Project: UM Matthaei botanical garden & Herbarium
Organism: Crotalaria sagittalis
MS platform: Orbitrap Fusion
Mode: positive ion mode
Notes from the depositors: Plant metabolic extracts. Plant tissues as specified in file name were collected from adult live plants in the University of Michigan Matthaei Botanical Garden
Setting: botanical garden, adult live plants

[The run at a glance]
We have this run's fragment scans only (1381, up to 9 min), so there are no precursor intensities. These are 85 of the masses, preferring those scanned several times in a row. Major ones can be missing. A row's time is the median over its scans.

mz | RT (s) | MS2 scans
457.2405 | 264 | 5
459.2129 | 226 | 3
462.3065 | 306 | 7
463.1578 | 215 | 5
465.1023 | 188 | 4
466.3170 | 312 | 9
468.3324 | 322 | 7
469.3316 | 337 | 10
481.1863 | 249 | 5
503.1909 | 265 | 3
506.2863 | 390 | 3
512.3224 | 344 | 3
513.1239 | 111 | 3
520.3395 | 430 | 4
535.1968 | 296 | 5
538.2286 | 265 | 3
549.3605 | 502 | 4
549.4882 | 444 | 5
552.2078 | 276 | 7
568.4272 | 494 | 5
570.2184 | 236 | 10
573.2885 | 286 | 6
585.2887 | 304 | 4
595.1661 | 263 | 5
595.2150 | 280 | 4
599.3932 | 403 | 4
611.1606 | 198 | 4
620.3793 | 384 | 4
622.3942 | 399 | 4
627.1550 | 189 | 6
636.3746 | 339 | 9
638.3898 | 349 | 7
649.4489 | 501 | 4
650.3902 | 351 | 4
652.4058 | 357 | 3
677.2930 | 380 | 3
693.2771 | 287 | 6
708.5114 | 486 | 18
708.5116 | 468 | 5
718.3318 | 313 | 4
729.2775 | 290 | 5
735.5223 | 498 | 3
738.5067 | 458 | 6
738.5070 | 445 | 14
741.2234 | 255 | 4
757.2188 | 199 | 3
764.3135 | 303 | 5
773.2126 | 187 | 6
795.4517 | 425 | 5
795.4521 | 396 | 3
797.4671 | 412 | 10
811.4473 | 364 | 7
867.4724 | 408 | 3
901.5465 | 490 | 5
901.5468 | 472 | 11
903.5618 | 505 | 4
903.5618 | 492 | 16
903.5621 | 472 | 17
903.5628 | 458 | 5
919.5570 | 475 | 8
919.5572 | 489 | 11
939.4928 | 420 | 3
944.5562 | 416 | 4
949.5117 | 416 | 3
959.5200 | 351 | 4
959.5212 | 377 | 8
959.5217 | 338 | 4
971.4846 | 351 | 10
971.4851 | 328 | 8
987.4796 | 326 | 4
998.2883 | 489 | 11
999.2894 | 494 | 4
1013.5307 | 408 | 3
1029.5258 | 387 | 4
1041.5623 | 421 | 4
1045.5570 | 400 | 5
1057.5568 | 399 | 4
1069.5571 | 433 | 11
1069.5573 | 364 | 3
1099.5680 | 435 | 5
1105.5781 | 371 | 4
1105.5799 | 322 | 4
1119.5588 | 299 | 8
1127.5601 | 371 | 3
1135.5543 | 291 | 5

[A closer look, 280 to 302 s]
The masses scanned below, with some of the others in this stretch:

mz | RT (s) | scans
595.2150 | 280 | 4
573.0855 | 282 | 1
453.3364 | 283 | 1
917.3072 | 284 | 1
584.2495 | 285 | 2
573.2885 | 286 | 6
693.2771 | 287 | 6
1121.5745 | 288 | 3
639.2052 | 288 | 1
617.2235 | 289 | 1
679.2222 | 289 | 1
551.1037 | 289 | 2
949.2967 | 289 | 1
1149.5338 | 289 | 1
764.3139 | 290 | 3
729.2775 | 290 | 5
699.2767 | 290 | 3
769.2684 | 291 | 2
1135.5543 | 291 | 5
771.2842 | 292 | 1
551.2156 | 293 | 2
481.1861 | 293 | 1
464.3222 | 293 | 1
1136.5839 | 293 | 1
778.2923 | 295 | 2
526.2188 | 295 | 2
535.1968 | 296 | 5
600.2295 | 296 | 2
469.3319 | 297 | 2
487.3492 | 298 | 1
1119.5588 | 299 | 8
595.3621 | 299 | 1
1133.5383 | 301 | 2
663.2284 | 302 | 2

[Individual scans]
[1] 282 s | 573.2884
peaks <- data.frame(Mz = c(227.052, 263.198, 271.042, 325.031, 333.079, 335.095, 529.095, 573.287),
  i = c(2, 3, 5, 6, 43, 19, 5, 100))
Ion C26H46NaO12+, likely [M+Na]+ of C26H46O12; structure open.
Fragment ions:
- m/z 573.287 C26H46NaO12+ precursor
- m/z 335.095 C11H20NaO10+
- m/z 333.079 C11H18NaO10+
- m/z 271.042 C9H12NaO8+
- m/z 263.198 C15H28NaO2+
- m/z 227.052 C8H12NaO6+

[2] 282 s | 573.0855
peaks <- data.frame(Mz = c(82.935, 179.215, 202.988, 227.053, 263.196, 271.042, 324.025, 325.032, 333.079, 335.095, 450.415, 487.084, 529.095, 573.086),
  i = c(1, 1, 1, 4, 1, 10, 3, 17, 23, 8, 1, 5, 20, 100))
Tentatively Quercetin 3-O-malonylglucoside, O=C(O)CC(=O)OCC1OC(Oc2c(-c3ccc(O)c(O)c3)oc3cc(O)cc(O)c3c2=O)C(O)C(O)C1O or a related isomer (C24H22O15, [M+Na]+). Class: Flavonoids.
Fragment ions:
- m/z 573.086 C24H22NaO15+ precursor
- m/z 529.095 C23H22NaO13+
- m/z 487.084 C21H20NaO12+
- m/z 325.032 C15H10NaO7+
- m/z 271.042 C9H12NaO8+
- m/z 227.053 C8H12NaO6+

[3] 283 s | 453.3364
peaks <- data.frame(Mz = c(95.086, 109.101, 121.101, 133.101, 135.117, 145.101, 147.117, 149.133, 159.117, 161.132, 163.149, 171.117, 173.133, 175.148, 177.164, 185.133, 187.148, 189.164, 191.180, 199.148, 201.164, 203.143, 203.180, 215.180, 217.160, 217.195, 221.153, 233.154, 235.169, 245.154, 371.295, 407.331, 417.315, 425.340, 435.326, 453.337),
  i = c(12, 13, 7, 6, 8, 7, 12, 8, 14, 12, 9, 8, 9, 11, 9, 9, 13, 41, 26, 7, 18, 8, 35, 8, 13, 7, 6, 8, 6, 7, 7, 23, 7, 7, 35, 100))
Ion formula C30H45O3+; adduct and structure open.
Fragment ions:
- m/z 453.337 C30H45O3+ precursor
- m/z 435.326 C30H43O2+
- m/z 425.340 C29H45O2+
- m/z 417.315 C30H41O+
- m/z 407.331 C29H43O+
- m/z 371.295 C25H39O2+
- m/z 245.154 C16H21O2+
- m/z 235.169 C15H23O2+
- m/z 233.154 C15H21O2+
- m/z 221.153 C14H21O2+
- m/z 217.195 C16H25+
- m/z 217.160 C15H21O+
- m/z 215.180 C16H23+
- m/z 203.180 C15H23+
- m/z 203.143 C14H19O+
- m/z 201.164 C15H21+
- m/z 199.148 C15H19+
- m/z 191.180 C14H23+
- m/z 189.164 C14H21+
- m/z 187.148 C14H19+
- m/z 185.133 C14H17+
- m/z 177.164 C13H21+
- m/z 175.148 C13H19+
- m/z 173.133 C13H17+
- m/z 171.117 C13H15+
- m/z 163.149 C12H19+
- m/z 161.132 C12H17+
- m/z 159.117 C12H15+
- m/z 147.117 C11H15+
- m/z 145.101 C11H13+
- m/z 135.117 C10H15+
- m/z 133.101 C10H13+
- m/z 121.101 C9H13+
- m/z 109.101 C8H13+
- m/z 95.086 C7H11+

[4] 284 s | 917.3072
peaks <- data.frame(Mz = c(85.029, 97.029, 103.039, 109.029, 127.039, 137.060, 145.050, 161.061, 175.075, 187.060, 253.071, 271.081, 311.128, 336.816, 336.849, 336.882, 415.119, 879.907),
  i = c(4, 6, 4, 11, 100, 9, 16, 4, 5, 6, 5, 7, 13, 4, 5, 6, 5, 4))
By mass alone: 127.039 C6H7O3+, 109.029 C6H5O2+, 97.029 C5H5O2+.

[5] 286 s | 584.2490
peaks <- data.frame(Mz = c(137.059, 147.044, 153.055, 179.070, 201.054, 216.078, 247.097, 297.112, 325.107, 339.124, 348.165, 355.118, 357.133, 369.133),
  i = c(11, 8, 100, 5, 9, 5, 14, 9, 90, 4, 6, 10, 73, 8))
Formula candidates: C31H38NO10+, score 0.65. Under C31H38NO10+: assigned ions: 369.133 C21H21O6+, 357.133 C20H21O6+, 355.118 C20H19O6+, 348.165 C15H26NO8+, 339.124 C20H19O5+, 325.107 C19H17O5+, 297.112 C18H17O4+, 247.097 C14H15O4+, 201.054 C12H9O3+, 179.070 C10H11O3+, 153.055 C8H9O3+, 147.044 C9H7O2+, 137.059 C8H9O2+.

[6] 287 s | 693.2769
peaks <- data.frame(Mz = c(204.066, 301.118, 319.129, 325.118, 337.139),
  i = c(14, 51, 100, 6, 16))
Ion C35H41N4O11+, likely [M+H]+ of C35H40N4O11; structure open. Class: Tetrapyrroles and derivatives.
Structure candidates for C35H40N4O11 [M+H]+, most likely first:
- COC(=O)C1C(=O)c2c([nH]c(Cc3[nH]c(C=O)c(C)c3CCO)c2C)C1c1[nH]c(C=C2NC(=O)C(C(O)CO)=C2CO)c(C)c1CCC(=O)O (in silico) 0.11
- something else 0.89
Fragment ions:
- m/z 337.139 C16H21N2O6+
- m/z 325.118 C18H17N2O4+
- m/z 319.129 C16H19N2O5+
- m/z 301.118 C16H17N2O4+
- m/z 204.066 C11H10NO3+

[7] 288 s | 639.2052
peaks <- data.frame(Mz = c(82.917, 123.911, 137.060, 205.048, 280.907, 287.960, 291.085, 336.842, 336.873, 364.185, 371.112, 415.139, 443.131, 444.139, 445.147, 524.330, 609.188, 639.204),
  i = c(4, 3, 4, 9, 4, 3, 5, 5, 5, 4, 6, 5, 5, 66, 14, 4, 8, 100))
Tentative composition C31H36NaO13+.
Fragment ions:
- m/z 639.204 C31H36NaO13+ precursor
- m/z 445.147 C21H26NaO9+
- m/z 444.139 C21H25NaO9+•
- m/z 443.131 C21H24NaO9+
- m/z 415.139 C22H23O8+
- m/z 291.085 C13H16NaO6+
- m/z 205.048 C9H10NaO4+
- m/z 137.060 C8H9O2+

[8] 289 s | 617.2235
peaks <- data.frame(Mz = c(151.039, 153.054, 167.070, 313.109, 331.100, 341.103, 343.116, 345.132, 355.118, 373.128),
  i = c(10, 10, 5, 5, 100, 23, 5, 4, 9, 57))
Tentative composition C31H37O13+. This ion alone may not settle the call.

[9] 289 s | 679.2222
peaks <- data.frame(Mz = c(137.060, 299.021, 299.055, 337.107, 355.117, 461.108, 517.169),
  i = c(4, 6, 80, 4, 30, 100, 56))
Ion C32H39O16+, likely [M+H]+ of C32H38O16; structure open.
Fragment ions:
- m/z 517.169 C26H29O11+
- m/z 461.108 C22H21O11+
- m/z 355.117 C20H19O6+
- m/z 337.107 C20H17O5+
- m/z 299.055 C16H11O6+
- m/z 137.060 C8H9O2+

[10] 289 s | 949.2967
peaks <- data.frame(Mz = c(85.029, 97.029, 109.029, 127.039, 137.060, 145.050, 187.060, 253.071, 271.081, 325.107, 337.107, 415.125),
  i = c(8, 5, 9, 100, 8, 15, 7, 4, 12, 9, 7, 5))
By mass alone: 127.039 C6H7O3+, 109.029 C6H5O2+, 85.029 C4H5O2+.

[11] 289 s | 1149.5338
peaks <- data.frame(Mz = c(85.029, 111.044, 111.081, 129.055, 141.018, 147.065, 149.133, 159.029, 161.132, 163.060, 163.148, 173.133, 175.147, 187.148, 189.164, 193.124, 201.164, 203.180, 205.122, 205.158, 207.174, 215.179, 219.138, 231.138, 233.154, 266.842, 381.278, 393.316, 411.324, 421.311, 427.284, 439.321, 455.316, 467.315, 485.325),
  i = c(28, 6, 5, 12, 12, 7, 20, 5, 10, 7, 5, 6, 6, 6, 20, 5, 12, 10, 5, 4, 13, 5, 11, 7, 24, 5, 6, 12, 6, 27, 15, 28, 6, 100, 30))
Tentative composition C54H85O26+.
Fragment ions:
- m/z 485.325 C30H45O5+
- m/z 467.315 C30H43O4+
- m/z 455.316 C29H43O4+
- m/z 439.321 C29H43O3+
- m/z 427.284 C27H39O4+
- m/z 421.311 C29H41O2+
- m/z 393.316 C28H41O+
- m/z 381.278 C26H37O2+
- m/z 233.154 C15H21O2+
- m/z 231.138 C15H19O2+
- m/z 219.138 C14H19O2+
- m/z 215.179 C16H23+
- m/z 207.174 C14H23O+
- m/z 205.158 C14H21O+
- m/z 205.122 C13H17O2+
- m/z 203.180 C15H23+
- m/z 201.164 C15H21+
- m/z 189.164 C14H21+
- m/z 187.148 C14H19+
- m/z 175.147 C13H19+
- m/z 173.133 C13H17+
- m/z 163.148 C12H19+
- m/z 163.060 C6H11O5+
- m/z 161.132 C12H17+
- m/z 159.029 C6H7O5+
- m/z 147.065 C6H11O4+
- m/z 141.018 C6H5O4+
- m/z 129.055 C6H9O3+
- m/z 111.081 C7H11O+
- m/z 111.044 C6H7O2+
- m/z 85.029 C4H5O2+

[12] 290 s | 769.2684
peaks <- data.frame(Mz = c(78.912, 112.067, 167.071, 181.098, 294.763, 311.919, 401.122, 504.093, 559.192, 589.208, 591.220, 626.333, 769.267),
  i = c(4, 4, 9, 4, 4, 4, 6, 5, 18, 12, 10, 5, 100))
Ion C37H46NaO16+, likely [M+Na]+ of C37H46O16; structure open. A better scan would help confirm this.
Structure candidates for C37H46O16 [M+Na]+, most likely first:
- COc1cc(C2OCC3C(c4cc(OC)c(OC(CO)C(O)c5ccc(OC6OC(CO)C(O)C(O)C6O)c(OC)c5)c(OC)c4)OCC23)ccc1O (in silico) 0.13
- COc1cc(C2OC(c3cc(OC)c(OC(CO)C(O)c4ccc(OC5OC(CO)C(O)C(O)C5O)c(OC)c4)c(OC)c3)C3COCC23)ccc1O 0.04
- something else 0.83
Fragment ions:
- m/z 769.267 C37H46NaO16+ precursor
- m/z 591.220 C31H36NaO10+
- m/z 589.208 C31H34NaO10+
- m/z 559.192 C30H32NaO9+
- m/z 167.071 C9H11O3+

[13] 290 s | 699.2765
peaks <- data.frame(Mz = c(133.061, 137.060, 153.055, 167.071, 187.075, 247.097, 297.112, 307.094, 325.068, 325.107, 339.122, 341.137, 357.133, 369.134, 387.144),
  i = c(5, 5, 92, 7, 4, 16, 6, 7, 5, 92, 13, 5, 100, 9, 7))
Formula candidates: C35H43N2O13+, score 0.08.

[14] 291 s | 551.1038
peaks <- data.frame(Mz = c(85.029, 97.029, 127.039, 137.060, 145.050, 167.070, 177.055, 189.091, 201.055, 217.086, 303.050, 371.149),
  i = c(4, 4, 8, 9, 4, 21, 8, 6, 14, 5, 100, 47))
Tentatively Quercetin 3-O-malonylglucoside, O=C(O)CC(=O)OCC1OC(Oc2c(-c3ccc(O)c(O)c3)oc3cc(O)cc(O)c3c2=O)C(O)C(O)C1O or a related isomer (C24H22O15, [M+H]+). Class: Flavonoids.
Structure candidates for C24H22O15 [M+H]+, most likely first:
- Quercetin 3-O-malonylglucoside, O=C(O)CC(=O)OCC1OC(Oc2c(-c3ccc(O)c(O)c3)oc3cc(O)cc(O)c3c2=O)C(O)C(O)C1O 0.32
- something else 0.68
Fragment ions:
- m/z 303.050 C15H11O7+
- m/z 217.086 C13H13O3+
- m/z 201.055 C12H9O3+
- m/z 189.091 C12H13O2+
- m/z 177.055 C10H9O3+
- m/z 167.070 C9H11O3+
- m/z 145.050 C6H9O4+
- m/z 137.060 C8H9O2+
- m/z 127.039 C6H7O3+
- m/z 97.029 C5H5O2+
- m/z 85.029 C4H5O2+

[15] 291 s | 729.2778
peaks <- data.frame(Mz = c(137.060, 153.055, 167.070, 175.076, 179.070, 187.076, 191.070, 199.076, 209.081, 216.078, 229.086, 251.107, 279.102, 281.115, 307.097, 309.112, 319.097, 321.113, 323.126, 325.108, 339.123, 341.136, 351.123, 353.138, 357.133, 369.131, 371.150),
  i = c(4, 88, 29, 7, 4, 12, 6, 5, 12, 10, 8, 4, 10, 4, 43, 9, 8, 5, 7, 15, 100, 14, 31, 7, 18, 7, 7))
Ion formula C37H45O15+; adduct and structure open.
Fragment ions:
- m/z 371.150 C21H23O6+
- m/z 357.133 C20H21O6+
- m/z 353.138 C21H21O5+
- m/z 351.123 C21H19O5+
- m/z 339.123 C20H19O5+
- m/z 325.108 C19H17O5+
- m/z 321.113 C20H17O4+
- m/z 319.097 C20H15O4+
- m/z 309.112 C19H17O4+
- m/z 307.097 C19H15O4+
- m/z 279.102 C18H15O3+
- m/z 251.107 C17H15O2+
- m/z 229.086 C14H13O3+
- m/z 209.081 C11H13O4+
- m/z 199.076 C13H11O2+
- m/z 191.070 C11H11O3+
- m/z 187.076 C12H11O2+
- m/z 179.070 C10H11O3+
- m/z 175.076 C11H11O2+
- m/z 167.070 C9H11O3+
- m/z 153.055 C8H9O3+
- m/z 137.060 C8H9O2+

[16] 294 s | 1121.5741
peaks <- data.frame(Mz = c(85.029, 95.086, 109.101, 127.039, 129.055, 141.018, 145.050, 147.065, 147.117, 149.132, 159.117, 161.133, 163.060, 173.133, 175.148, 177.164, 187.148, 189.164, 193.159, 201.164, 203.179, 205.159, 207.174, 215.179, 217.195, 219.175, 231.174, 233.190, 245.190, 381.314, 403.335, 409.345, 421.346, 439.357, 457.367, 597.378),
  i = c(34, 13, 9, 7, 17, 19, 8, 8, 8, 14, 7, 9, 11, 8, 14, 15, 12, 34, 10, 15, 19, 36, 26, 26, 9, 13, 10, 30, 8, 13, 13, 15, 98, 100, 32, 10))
Tentatively CC1OC(OC2C(OC3C(OC4CCC5(C)C(CCC6(C)C5CC=C5C7CC(C)(C)C(O)C(OC8OC(CO)C(O)C(O)C8O)C7(C)CCC56C)C4(C)CO)OC(C(=O)O)C(O)C3O)OC(CO)C(O)C2O)C(O)C(O)C1O or a related isomer (C54H88O24, [M+H]+). Class: Prenol lipids.
Fragment ions:
- m/z 457.367 C30H49O3+
- m/z 439.357 C30H47O2+
- m/z 421.346 C30H45O+
- m/z 409.345 C29H45O+
- m/z 403.335 C30H43+
- m/z 381.314 C27H41O+
- m/z 245.190 C17H25O+
- m/z 233.190 C16H25O+
- m/z 231.174 C16H23O+
- m/z 219.175 C15H23O+
- m/z 217.195 C16H25+
- m/z 215.179 C16H23+
- m/z 207.174 C14H23O+
- m/z 205.159 C14H21O+
- m/z 203.179 C15H23+
- m/z 201.164 C15H21+
- m/z 193.159 C13H21O+
- m/z 189.164 C14H21+
- m/z 187.148 C14H19+
- m/z 177.164 C13H21+
- m/z 175.148 C13H19+
- m/z 173.133 C13H17+
- m/z 163.060 C6H11O5+
- m/z 161.133 C12H17+
- m/z 159.117 C12H15+
- m/z 147.117 C11H15+
- m/z 147.065 C6H11O4+
- m/z 145.050 C6H9O4+
- m/z 141.018 C6H5O4+
- m/z 129.055 C6H9O3+
- m/z 127.039 C6H7O3+
- m/z 109.101 C8H13+
- m/z 95.086 C7H11+
- m/z 85.029 C4H5O2+

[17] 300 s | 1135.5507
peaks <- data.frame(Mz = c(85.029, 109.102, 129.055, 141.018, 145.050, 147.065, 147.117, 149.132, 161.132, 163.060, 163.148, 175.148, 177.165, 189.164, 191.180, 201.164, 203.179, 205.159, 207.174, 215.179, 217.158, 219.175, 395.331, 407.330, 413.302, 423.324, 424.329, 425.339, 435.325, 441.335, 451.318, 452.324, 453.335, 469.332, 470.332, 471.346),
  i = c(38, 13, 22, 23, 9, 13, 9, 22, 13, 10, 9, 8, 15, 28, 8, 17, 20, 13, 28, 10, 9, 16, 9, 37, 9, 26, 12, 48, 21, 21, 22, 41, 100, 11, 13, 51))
Tentatively CC1OC(OC2C(O)C(CO)OC(OC3C(O)C(OC4C(O)CC5(C)C(CCC6(C)C5CC=C5C7CC(C)(C)CCC7(C(=O)OC7OC(CO)C(O)C(O)C7O)CCC56C)C4(C)CO)OC(C(=O)O)C3O)C2O)C(O)C(O)C1O or a related isomer (C54H86O25, [M+H]+).
Fragment ions:
- m/z 471.346 C30H47O4+
- m/z 469.332 C30H45O4+
- m/z 453.335 C30H45O3+
- m/z 441.335 C29H45O3+
- m/z 435.325 C30H43O2+
- m/z 407.330 C29H43O+
- m/z 395.331 C28H43O+
- m/z 219.175 C15H23O+
- m/z 217.158 C15H21O+
- m/z 215.179 C16H23+
- m/z 207.174 C14H23O+
- m/z 205.159 C14H21O+
- m/z 203.179 C15H23+
- m/z 201.164 C15H21+
- m/z 191.180 C14H23+
- m/z 189.164 C14H21+
- m/z 177.165 C13H21+
- m/z 175.148 C13H19+
- m/z 163.148 C12H19+
- m/z 163.060 C6H11O5+
- m/z 161.132 C12H17+
- m/z 147.117 C11H15+
- m/z 147.065 C6H11O4+
- m/z 145.050 C6H9O4+
- m/z 141.018 C6H5O4+
- m/z 129.055 C6H9O3+
- m/z 109.102 C8H13+
- m/z 85.029 C4H5O2+

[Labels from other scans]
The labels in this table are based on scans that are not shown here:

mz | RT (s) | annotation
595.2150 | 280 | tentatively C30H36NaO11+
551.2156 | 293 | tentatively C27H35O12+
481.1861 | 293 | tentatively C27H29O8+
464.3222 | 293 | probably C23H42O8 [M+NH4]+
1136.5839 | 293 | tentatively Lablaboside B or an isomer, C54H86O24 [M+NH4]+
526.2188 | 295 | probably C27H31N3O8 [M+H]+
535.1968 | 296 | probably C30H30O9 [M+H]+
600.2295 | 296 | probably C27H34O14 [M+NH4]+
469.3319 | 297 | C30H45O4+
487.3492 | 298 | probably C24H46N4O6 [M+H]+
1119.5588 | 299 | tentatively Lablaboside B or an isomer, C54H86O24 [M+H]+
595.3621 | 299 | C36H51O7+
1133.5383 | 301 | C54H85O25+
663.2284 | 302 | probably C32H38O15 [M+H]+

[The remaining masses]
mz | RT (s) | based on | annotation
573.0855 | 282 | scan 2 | tentatively Quercetin 3-O-malonylglucoside or an isomer, C24H22O15 [M+Na]+
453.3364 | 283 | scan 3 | C30H45O3+
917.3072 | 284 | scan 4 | unknown
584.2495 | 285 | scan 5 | unknown
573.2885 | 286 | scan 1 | probably C26H46O12 [M+Na]+
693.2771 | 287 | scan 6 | probably C35H40N4O11 [M+H]+
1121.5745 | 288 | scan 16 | tentatively CC1OC(OC2C(OC3C(OC4CCC5(C)C(CCC6(C)C5CC=C5C7CC(C)(C)C(O)C(OC8OC(CO)C(O)C(O)C8O)C7(C)CCC56C)C4(C)CO)OC(C(=O)O)C(O)C3O)OC(CO)C(O)C2O)C(O)C(O)C1O or an isomer, C54H88O24 [M+H]+
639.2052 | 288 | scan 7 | tentatively C31H36NaO13+
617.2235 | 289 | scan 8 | tentatively C31H37O13+
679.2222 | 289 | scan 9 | probably C32H38O16 [M+H]+
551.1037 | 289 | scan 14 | tentatively Quercetin 3-O-malonylglucoside or an isomer, C24H22O15 [M+H]+
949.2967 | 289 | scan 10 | unknown
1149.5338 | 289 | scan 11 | tentatively C54H85O26+
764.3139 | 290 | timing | probably [M+NH4]+ of the molecule that gives 769.2684 (C37H46O16)
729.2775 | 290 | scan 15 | C37H45O15+
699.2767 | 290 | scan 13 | unknown
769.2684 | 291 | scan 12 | probably C37H46O16 [M+Na]+
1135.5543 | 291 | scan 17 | tentatively CC1OC(OC2C(O)C(CO)OC(OC3C(O)C(OC4C(O)CC5(C)C(CCC6(C)C5CC=C5C7CC(C)(C)CCC7(C(=O)OC7OC(CO)C(O)C(O)C7O)CCC56C)C4(C)CO)OC(C(=O)O)C3O)C2O)C(O)C(O)C1O or an isomer, C54H86O25 [M+H]+
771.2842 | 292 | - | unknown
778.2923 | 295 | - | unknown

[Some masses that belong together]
- At 291 s, 2 masses probably come from one molecule, C37H46O16: 769.2684 [M+Na]+ and 764.3139 [M+NH4]+.